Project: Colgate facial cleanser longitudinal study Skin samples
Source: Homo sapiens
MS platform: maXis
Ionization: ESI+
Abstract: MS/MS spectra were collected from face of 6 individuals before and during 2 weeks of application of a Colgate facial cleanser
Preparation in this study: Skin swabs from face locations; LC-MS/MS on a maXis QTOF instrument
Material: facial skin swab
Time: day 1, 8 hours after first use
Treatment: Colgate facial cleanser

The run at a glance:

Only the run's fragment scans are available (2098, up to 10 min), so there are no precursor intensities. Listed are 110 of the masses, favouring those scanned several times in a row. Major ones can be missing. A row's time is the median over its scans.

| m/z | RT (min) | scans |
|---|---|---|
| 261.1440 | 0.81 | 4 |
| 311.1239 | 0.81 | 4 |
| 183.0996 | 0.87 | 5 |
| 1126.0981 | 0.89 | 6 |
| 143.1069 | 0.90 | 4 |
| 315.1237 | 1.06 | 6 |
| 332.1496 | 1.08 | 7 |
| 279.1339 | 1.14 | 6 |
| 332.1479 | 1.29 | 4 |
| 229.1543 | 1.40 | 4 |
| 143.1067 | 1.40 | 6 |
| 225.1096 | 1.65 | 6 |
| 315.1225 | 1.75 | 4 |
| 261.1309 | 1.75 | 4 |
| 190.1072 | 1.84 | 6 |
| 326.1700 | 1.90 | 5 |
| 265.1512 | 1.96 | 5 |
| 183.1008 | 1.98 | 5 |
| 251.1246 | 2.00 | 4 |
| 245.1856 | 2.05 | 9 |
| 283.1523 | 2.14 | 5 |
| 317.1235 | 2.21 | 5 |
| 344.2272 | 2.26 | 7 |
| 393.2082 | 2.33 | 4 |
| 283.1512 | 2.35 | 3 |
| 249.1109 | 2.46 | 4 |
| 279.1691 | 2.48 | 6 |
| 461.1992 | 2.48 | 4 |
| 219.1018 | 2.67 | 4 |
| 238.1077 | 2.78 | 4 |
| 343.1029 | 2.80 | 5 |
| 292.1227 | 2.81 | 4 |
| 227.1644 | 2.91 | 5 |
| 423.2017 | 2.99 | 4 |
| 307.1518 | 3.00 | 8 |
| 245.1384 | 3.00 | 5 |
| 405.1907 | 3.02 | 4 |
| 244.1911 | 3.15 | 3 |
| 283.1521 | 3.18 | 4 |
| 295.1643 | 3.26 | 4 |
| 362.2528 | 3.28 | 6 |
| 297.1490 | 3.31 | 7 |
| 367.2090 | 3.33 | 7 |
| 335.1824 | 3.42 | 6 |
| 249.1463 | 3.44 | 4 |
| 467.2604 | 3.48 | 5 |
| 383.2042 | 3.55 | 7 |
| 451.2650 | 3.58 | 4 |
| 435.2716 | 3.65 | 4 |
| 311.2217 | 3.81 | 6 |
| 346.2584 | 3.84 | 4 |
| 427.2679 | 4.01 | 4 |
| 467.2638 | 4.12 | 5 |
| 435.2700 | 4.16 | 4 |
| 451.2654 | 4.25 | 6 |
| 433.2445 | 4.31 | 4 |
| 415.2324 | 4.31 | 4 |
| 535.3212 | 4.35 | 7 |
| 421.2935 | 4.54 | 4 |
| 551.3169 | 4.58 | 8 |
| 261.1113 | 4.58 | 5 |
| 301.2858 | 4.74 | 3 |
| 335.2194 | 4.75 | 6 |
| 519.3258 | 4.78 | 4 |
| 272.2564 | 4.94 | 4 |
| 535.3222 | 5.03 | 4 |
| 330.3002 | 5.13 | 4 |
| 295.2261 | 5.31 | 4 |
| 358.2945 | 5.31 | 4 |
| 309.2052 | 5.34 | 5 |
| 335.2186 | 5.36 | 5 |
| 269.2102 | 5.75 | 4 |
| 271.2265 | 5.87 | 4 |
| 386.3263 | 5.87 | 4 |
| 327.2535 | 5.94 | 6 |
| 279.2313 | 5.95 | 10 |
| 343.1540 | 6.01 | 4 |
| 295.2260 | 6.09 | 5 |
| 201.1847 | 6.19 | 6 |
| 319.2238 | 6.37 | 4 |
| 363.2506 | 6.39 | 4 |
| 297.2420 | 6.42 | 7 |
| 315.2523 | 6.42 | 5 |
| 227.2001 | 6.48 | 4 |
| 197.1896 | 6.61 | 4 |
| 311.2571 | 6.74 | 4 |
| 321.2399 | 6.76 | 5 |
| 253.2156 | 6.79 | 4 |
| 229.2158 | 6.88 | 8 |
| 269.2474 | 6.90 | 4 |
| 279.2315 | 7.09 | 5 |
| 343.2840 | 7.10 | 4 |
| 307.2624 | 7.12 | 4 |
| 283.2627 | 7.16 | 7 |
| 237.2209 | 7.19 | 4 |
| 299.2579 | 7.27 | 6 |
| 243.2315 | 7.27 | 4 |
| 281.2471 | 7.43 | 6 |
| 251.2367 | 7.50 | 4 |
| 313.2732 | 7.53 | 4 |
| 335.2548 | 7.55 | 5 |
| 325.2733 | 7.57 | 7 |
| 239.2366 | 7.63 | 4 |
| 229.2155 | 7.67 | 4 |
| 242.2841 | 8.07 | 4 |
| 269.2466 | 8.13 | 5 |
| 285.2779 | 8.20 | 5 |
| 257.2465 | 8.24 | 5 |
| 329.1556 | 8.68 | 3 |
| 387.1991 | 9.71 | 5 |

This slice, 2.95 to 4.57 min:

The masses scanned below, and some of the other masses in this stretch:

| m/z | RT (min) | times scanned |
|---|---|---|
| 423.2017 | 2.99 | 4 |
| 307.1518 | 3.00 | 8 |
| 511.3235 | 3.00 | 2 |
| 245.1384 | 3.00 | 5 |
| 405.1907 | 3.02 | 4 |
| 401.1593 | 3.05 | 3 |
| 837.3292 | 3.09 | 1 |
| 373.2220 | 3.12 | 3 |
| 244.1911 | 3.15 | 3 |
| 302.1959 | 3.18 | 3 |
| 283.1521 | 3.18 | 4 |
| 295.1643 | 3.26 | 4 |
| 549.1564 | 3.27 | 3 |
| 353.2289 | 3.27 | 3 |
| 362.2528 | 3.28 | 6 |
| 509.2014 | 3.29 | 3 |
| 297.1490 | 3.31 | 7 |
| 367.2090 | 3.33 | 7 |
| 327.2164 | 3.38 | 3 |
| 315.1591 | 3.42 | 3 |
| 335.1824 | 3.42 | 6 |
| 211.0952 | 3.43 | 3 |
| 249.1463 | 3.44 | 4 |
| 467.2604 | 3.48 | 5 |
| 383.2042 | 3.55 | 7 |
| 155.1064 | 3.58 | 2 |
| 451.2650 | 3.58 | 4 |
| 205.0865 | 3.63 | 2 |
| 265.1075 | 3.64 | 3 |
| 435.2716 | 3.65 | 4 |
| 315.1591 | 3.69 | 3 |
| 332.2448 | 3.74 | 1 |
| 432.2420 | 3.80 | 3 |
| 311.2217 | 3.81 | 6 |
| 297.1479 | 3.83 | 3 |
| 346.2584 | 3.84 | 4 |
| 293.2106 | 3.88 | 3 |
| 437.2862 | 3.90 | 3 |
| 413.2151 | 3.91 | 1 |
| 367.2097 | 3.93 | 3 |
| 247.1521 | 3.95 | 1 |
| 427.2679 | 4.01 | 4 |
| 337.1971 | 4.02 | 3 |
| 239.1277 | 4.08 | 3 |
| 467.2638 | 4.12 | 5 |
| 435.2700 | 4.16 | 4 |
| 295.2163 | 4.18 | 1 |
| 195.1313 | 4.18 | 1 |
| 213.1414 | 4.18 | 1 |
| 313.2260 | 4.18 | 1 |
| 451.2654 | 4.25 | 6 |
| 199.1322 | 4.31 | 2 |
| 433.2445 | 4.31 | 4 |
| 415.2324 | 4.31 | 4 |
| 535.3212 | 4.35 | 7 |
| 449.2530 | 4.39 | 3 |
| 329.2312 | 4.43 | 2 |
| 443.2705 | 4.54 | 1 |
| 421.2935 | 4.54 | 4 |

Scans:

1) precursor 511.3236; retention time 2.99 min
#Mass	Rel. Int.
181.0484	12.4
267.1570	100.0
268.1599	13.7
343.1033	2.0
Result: Composition C26H48NaO8+; not identified further. (p = 0.98).
Fragment ions: m/z 267.1570 C13H24NaO4+

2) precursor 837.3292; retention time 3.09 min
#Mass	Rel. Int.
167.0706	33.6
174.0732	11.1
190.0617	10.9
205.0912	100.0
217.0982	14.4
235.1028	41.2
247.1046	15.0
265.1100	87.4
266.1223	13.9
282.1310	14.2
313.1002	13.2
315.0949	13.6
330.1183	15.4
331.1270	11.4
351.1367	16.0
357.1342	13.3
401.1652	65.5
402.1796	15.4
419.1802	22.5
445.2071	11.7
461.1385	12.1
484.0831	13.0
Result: Ion formula probably C44H53O16+. A better scan would help confirm this. Some main peaks are unassigned, so the spectrum may be mixed.

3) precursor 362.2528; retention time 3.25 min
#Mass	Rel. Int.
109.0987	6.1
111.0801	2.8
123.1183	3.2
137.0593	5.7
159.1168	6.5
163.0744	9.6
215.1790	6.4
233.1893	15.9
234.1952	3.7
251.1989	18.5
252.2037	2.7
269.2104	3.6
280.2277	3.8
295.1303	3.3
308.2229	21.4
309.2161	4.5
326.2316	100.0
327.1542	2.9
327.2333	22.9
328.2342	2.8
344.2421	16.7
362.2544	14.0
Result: Ion C18H36NO6+, likely [M+H]+ of C18H35NO6; structure open. (p = 0.96). Likely class: Carboxylic acids and derivatives.
Fragment ions: m/z 362.2544 precursor; m/z 344.2421 C18H34NO5+ loss of H2O; m/z 326.2316 C18H32NO4+ loss of 2 H2O; m/z 308.2229 C18H30NO3+ loss of 3 H2O; m/z 251.1989 C16H27O2+; m/z 233.1893 C16H25O+; m/z 215.1790 C16H23+; m/z 163.0744 C10H11O2+; m/z 159.1168 C12H15+; m/z 137.0593 C8H9O2+
Chance of each structure for C18H35NO6 [M+H]+: O=C(O)CNC(=O)CCCCCCCC(O)C(O)CCCCCCO (in silico) 0.17; none of these 0.83

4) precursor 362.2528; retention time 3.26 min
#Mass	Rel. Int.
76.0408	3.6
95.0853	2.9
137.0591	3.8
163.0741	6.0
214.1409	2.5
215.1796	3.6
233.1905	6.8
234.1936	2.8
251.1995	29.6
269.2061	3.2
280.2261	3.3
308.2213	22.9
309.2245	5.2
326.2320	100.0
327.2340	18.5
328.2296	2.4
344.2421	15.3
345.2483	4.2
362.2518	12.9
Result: Ion C18H36NO6+, likely [M+H]+ of C18H35NO6; structure open. (p = 0.98). Likely class: Carboxylic acids and derivatives.
Fragment ions: m/z 362.2518 precursor; m/z 344.2421 C18H34NO5+ loss of H2O; m/z 326.2320 C18H32NO4+ loss of 2 H2O; m/z 308.2213 C18H30NO3+ loss of 3 H2O; m/z 251.1995 C16H27O2+; m/z 233.1905 C16H25O+
Chance of each structure for C18H35NO6 [M+H]+: O=C(O)CNC(=O)CCCCCCCC(O)C(O)CCCCCCO (in silico) 0.17; none of these 0.83

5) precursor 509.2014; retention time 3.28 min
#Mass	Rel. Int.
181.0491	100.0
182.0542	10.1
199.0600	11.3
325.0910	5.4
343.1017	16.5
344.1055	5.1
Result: Ion C25H33O11+, likely [M+H]+ of C25H32O11; structure open. (p = 0.98). Likely class: Tannins.
Fragment ions: m/z 343.1017 C15H19O9+; m/z 325.0910 C15H17O8+; m/z 199.0600 C9H11O5+; m/z 181.0491 C9H9O4+

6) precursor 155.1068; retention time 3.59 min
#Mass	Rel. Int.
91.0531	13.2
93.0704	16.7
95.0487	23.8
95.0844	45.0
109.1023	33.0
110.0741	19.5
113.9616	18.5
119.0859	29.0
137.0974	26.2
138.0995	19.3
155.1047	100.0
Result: C9H14O2, [M+H]+: Godecke or an isomer (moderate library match). O=C1CC2(CCCCC2)CO1.
Fragment ions: m/z 137.0974 C9H13O+ loss of H2O; m/z 119.0859 C9H11+ loss of 2 H2O; m/z 109.1023 C8H13+ loss of CH2O2; m/z 95.0844 C7H11+ loss of C2H4O2; m/z 93.0704 C7H9+ loss of C2H6O2; m/z 91.0531 C7H7+

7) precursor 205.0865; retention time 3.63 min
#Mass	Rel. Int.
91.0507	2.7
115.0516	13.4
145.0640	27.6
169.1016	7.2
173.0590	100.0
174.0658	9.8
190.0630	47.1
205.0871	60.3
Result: Composition C12H13O3+; not identified further. (p = 1.00).
Fragment ions: m/z 205.0871 precursor; m/z 173.0590 C11H9O2+ loss of CH4O; m/z 145.0640 C10H9O+ loss of C2H4O2

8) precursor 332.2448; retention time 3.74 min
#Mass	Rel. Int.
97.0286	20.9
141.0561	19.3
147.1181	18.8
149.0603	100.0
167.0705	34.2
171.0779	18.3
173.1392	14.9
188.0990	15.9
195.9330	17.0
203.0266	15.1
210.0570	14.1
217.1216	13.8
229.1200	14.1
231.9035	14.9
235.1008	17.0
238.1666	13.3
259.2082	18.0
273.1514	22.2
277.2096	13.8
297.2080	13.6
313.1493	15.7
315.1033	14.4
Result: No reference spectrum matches. Ranked ion formulas (unconfirmed): C17H34NO5+, score 0.09. Neutral losses: H2O + NH3 to 297.2080.

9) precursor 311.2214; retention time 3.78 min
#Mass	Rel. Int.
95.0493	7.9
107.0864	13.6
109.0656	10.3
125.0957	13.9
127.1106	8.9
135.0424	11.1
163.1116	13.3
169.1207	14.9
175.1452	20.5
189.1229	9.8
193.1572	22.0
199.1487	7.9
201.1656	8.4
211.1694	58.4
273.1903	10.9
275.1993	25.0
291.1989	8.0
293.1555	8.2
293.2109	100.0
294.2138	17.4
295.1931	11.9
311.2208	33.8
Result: Composition C18H31O4+; not identified further. (p = 0.97).
Fragment ions: m/z 311.2208 precursor; m/z 295.1931 C17H27O4+ loss of CH4; m/z 293.2109 C18H29O3+ loss of H2O; m/z 275.1993 C18H27O2+ loss of 2 H2O; m/z 211.1694 C13H23O2+; m/z 201.1656 C15H21+; m/z 199.1487 C15H19+; m/z 163.1116 C11H15O+; m/z 127.1106 C8H15O+; m/z 125.0957 C8H13O+; m/z 109.0656 C7H9O+; m/z 107.0864 C8H11+; m/z 95.0493 C6H7O+

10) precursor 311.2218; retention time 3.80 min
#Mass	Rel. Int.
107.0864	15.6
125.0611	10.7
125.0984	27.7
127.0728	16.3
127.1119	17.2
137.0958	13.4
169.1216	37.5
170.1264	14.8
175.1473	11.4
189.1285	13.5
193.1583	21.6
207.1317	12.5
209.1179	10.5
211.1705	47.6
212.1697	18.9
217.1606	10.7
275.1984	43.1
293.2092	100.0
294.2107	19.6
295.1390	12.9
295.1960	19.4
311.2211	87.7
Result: Composition C18H31O4+; not identified further. (p = 0.93).
Fragment ions: m/z 311.2211 precursor; m/z 293.2092 C18H29O3+ loss of H2O; m/z 217.1606 C15H21O+; m/z 211.1705 C13H23O2+; m/z 209.1179 C12H17O3+; m/z 193.1583 C13H21O+; m/z 175.1473 C13H19+; m/z 169.1216 C10H17O2+; m/z 137.0958 C9H13O+; m/z 127.1119 C8H15O+; m/z 125.0611 C7H9O2+; m/z 107.0864 C8H11+

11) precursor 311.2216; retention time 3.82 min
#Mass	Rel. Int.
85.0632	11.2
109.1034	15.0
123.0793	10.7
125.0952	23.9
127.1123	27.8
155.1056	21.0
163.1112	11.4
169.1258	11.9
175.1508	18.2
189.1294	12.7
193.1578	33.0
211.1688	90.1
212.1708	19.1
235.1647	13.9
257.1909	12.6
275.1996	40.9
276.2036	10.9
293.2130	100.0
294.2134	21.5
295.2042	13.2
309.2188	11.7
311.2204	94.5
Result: Composition C18H31O4+; not identified further. (p = 0.99).
Fragment ions: m/z 311.2204 precursor; m/z 293.2130 C18H29O3+ loss of H2O; m/z 275.1996 C18H27O2+ loss of 2 H2O; m/z 257.1909 C18H25O+ loss of 3 H2O; m/z 211.1688 C13H23O2+; m/z 193.1578 C13H21O+; m/z 163.1112 C11H15O+; m/z 155.1056 C9H15O2+; m/z 127.1123 C8H15O+; m/z 125.0952 C8H13O+; m/z 123.0793 C8H11O+

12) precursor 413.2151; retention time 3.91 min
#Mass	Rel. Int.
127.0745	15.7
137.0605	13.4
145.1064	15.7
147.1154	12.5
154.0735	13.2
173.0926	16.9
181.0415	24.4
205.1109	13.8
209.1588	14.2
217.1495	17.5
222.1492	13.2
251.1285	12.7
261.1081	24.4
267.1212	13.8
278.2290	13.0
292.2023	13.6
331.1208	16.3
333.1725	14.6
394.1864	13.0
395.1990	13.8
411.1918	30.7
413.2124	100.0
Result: Composition C19H34NaO8+; not identified further. This ion alone may not settle the call.

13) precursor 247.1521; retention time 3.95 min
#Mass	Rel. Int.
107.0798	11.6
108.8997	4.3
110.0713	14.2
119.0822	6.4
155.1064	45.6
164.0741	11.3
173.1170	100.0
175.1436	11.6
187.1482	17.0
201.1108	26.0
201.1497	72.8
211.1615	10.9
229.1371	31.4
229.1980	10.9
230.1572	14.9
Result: Ion formula probably C12H23O5+. A better scan would help confirm this. (p = 0.79).
Fragment ions: m/z 201.1497 C11H21O3+ loss of CH2O2; m/z 201.1108 C10H17O4+ loss of C2H6O; m/z 173.1170 C9H17O3+ loss of C3H6O2; m/z 155.1064 C9H15O2+ loss of C3H8O3
Chance of each structure for C12H22O5 [M+H]+: (2-hydroxy-3-propanoyloxypropyl) hexanoate, CCCCCC(=O)OCC(O)COC(=O)CC 0.10; none of these 0.90

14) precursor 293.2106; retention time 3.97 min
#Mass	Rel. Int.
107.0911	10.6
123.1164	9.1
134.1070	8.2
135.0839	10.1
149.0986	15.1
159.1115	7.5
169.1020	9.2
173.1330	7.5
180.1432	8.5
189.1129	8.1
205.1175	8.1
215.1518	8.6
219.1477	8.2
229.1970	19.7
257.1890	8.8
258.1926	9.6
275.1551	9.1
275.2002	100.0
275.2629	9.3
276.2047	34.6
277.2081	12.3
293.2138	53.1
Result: Composition C18H29O3+; not identified further. (p = 0.98).
Fragment ions: m/z 293.2138 precursor; m/z 275.2002 C18H27O2+ loss of H2O; m/z 257.1890 C18H25O+ loss of 2 H2O; m/z 229.1970 C17H25+ loss of CH2O2 + H2O; m/z 173.1330 C13H17+; m/z 123.1164 C9H15+

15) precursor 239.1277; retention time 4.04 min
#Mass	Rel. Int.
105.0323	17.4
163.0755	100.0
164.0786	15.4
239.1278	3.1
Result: Ion C13H19O4+, likely [M+H]+ of C13H18O4; structure open. (p = 1.00). Likely class: Benzene and substituted derivatives.
Fragment ions: m/z 239.1278 precursor; m/z 163.0755 C10H11O2+ loss of C3H8O2; m/z 105.0323 C7H5O+

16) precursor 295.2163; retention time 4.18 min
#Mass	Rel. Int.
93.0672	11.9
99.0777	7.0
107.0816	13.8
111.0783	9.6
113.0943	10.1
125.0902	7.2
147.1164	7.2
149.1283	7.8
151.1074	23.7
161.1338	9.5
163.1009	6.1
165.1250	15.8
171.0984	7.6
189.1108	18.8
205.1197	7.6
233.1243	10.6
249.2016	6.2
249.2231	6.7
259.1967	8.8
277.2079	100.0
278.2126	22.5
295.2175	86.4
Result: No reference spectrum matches. Formula: undetermined. Neutral losses: H2O to 277.2079. Fragments with one fitting formula: 161.1338 C12H17+.

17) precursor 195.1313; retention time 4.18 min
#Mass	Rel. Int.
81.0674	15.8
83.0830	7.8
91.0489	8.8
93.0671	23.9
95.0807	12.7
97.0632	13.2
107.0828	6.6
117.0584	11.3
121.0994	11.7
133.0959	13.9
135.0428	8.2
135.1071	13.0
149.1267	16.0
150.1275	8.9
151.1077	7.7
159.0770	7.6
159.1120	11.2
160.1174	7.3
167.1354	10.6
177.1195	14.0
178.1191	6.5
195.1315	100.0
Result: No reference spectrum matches. Formula: undetermined. Neutral losses: CH2O2 to 149.1267.

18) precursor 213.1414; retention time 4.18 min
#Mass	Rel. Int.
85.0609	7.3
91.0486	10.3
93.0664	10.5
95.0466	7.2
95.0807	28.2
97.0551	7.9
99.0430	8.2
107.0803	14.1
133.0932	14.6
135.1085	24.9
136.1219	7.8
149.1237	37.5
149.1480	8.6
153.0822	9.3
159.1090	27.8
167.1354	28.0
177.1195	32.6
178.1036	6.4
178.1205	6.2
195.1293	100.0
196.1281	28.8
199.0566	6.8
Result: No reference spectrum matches. Formula: undetermined. Neutral losses: CH2O2 to 167.1354. Fragments with one fitting formula: 107.0803 C3H11N2O2+.

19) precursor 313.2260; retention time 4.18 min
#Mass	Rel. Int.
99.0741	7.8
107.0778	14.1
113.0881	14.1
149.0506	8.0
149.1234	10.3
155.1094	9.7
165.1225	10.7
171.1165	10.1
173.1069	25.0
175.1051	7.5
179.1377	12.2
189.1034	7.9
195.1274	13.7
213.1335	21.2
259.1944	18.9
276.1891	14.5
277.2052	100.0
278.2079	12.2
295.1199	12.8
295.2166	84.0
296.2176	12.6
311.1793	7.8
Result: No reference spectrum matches. Formula: undetermined. Neutral losses: H2O to 295.2166, 2 H2O to 277.2052, 3 H2O to 259.1944. Fragments with one fitting formula: 165.1225 C6H17N2O3+.

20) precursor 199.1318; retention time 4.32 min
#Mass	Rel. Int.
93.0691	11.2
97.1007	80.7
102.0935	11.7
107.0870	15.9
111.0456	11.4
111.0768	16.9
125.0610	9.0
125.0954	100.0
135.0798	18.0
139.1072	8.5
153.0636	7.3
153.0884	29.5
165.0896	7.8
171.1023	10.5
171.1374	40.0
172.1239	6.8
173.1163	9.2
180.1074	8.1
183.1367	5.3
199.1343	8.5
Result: Composition C11H19O3+; not identified further. (p = 1.00).
Fragment ions: m/z 199.1343 precursor; m/z 173.1163 C9H17O3+ loss of C2H2; m/z 171.1374 C10H19O2+ loss of CO; m/z 171.1023 C9H15O3+ loss of C2H4; m/z 135.0798 C9H11O+; m/z 125.0954 C8H13O+ loss of C3H6O2; m/z 125.0610 C7H9O2+ loss of C4H10O; m/z 107.0870 C8H11+ loss of C3H8O3; m/z 97.1007 C7H13+; m/z 93.0691 C7H9+

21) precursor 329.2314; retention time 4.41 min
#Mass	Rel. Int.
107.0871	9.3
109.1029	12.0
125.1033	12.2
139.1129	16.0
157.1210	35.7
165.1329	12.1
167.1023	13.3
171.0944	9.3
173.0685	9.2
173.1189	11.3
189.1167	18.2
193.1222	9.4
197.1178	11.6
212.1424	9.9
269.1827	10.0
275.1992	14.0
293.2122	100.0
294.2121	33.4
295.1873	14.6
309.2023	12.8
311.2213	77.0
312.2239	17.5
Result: Composition C18H33O5+; not identified further. (p = 0.94).
Fragment ions: m/z 311.2213 C18H31O4+ loss of H2O; m/z 293.2122 C18H29O3+ loss of 2 H2O; m/z 275.1992 C18H27O2+ loss of 3 H2O; m/z 197.1178 C11H17O3+; m/z 139.1129 C9H15O+

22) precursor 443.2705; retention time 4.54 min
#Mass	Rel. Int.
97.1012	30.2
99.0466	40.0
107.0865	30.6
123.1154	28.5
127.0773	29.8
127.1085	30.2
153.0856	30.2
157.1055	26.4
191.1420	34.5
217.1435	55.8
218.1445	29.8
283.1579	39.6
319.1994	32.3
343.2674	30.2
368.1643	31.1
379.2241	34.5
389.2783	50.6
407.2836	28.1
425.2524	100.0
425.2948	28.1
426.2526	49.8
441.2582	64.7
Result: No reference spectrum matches. Formula: undetermined. Fragments with one fitting formula: 107.0865 C8H11+, 97.1012 C7H13+.

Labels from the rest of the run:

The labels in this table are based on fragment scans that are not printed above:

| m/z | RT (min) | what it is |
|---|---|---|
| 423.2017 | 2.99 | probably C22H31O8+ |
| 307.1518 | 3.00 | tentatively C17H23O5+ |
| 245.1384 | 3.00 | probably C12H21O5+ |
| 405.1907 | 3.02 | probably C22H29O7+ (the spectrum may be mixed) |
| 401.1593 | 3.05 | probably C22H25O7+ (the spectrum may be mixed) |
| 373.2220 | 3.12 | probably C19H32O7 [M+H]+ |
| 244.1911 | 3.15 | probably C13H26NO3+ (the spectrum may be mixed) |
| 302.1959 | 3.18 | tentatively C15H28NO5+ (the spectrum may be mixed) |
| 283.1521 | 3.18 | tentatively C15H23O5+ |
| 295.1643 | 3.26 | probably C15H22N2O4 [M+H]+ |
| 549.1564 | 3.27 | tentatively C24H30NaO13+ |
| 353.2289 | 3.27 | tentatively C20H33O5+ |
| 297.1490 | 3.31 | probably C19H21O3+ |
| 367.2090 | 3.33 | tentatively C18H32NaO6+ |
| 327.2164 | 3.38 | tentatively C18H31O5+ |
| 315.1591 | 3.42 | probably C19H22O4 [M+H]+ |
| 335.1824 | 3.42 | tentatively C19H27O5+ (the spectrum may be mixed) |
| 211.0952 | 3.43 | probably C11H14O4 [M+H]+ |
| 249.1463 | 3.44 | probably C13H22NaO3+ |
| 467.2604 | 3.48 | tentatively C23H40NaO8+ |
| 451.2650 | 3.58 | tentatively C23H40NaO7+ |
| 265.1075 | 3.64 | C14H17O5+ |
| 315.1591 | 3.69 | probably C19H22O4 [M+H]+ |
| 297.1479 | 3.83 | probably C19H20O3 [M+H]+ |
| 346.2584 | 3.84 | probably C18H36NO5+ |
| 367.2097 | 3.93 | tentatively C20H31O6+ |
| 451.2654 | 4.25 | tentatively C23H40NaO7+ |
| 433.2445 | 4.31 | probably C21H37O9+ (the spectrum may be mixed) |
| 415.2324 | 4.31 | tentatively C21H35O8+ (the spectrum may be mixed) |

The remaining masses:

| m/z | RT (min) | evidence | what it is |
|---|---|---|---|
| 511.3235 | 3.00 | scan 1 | C26H48NaO8+ |
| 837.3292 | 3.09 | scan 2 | tentatively C44H53O16+ (the spectrum may be mixed) |
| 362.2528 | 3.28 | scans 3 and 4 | probably C18H35NO6 [M+H]+ |
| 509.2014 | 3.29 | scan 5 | probably C25H32O11 [M+H]+ |
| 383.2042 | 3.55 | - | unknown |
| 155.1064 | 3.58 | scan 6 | tentatively Godecke or an isomer, C9H14O2 [M+H]+ |
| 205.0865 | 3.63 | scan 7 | C12H13O3+ |
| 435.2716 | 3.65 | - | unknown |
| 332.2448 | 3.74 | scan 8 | unknown |
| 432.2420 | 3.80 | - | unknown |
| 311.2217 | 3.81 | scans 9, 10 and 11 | C18H31O4+ |
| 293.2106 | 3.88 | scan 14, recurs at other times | C18H29O3+ (perhaps background, or a peak's tail) |
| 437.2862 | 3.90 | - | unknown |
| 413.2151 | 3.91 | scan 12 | probably C19H34NaO8+ |
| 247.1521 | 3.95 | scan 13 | tentatively C12H23O5+ |
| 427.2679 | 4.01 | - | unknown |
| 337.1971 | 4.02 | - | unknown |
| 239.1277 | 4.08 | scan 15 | probably C13H18O4 [M+H]+ |
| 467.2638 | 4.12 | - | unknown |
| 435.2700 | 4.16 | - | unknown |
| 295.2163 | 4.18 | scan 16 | unknown |
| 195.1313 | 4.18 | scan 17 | unknown |
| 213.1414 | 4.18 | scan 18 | unknown |
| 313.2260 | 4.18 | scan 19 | unknown |
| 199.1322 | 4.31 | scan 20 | C11H19O3+ |
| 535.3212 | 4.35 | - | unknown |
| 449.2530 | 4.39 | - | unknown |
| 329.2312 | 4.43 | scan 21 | C18H33O5+ |
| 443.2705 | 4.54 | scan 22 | unknown |
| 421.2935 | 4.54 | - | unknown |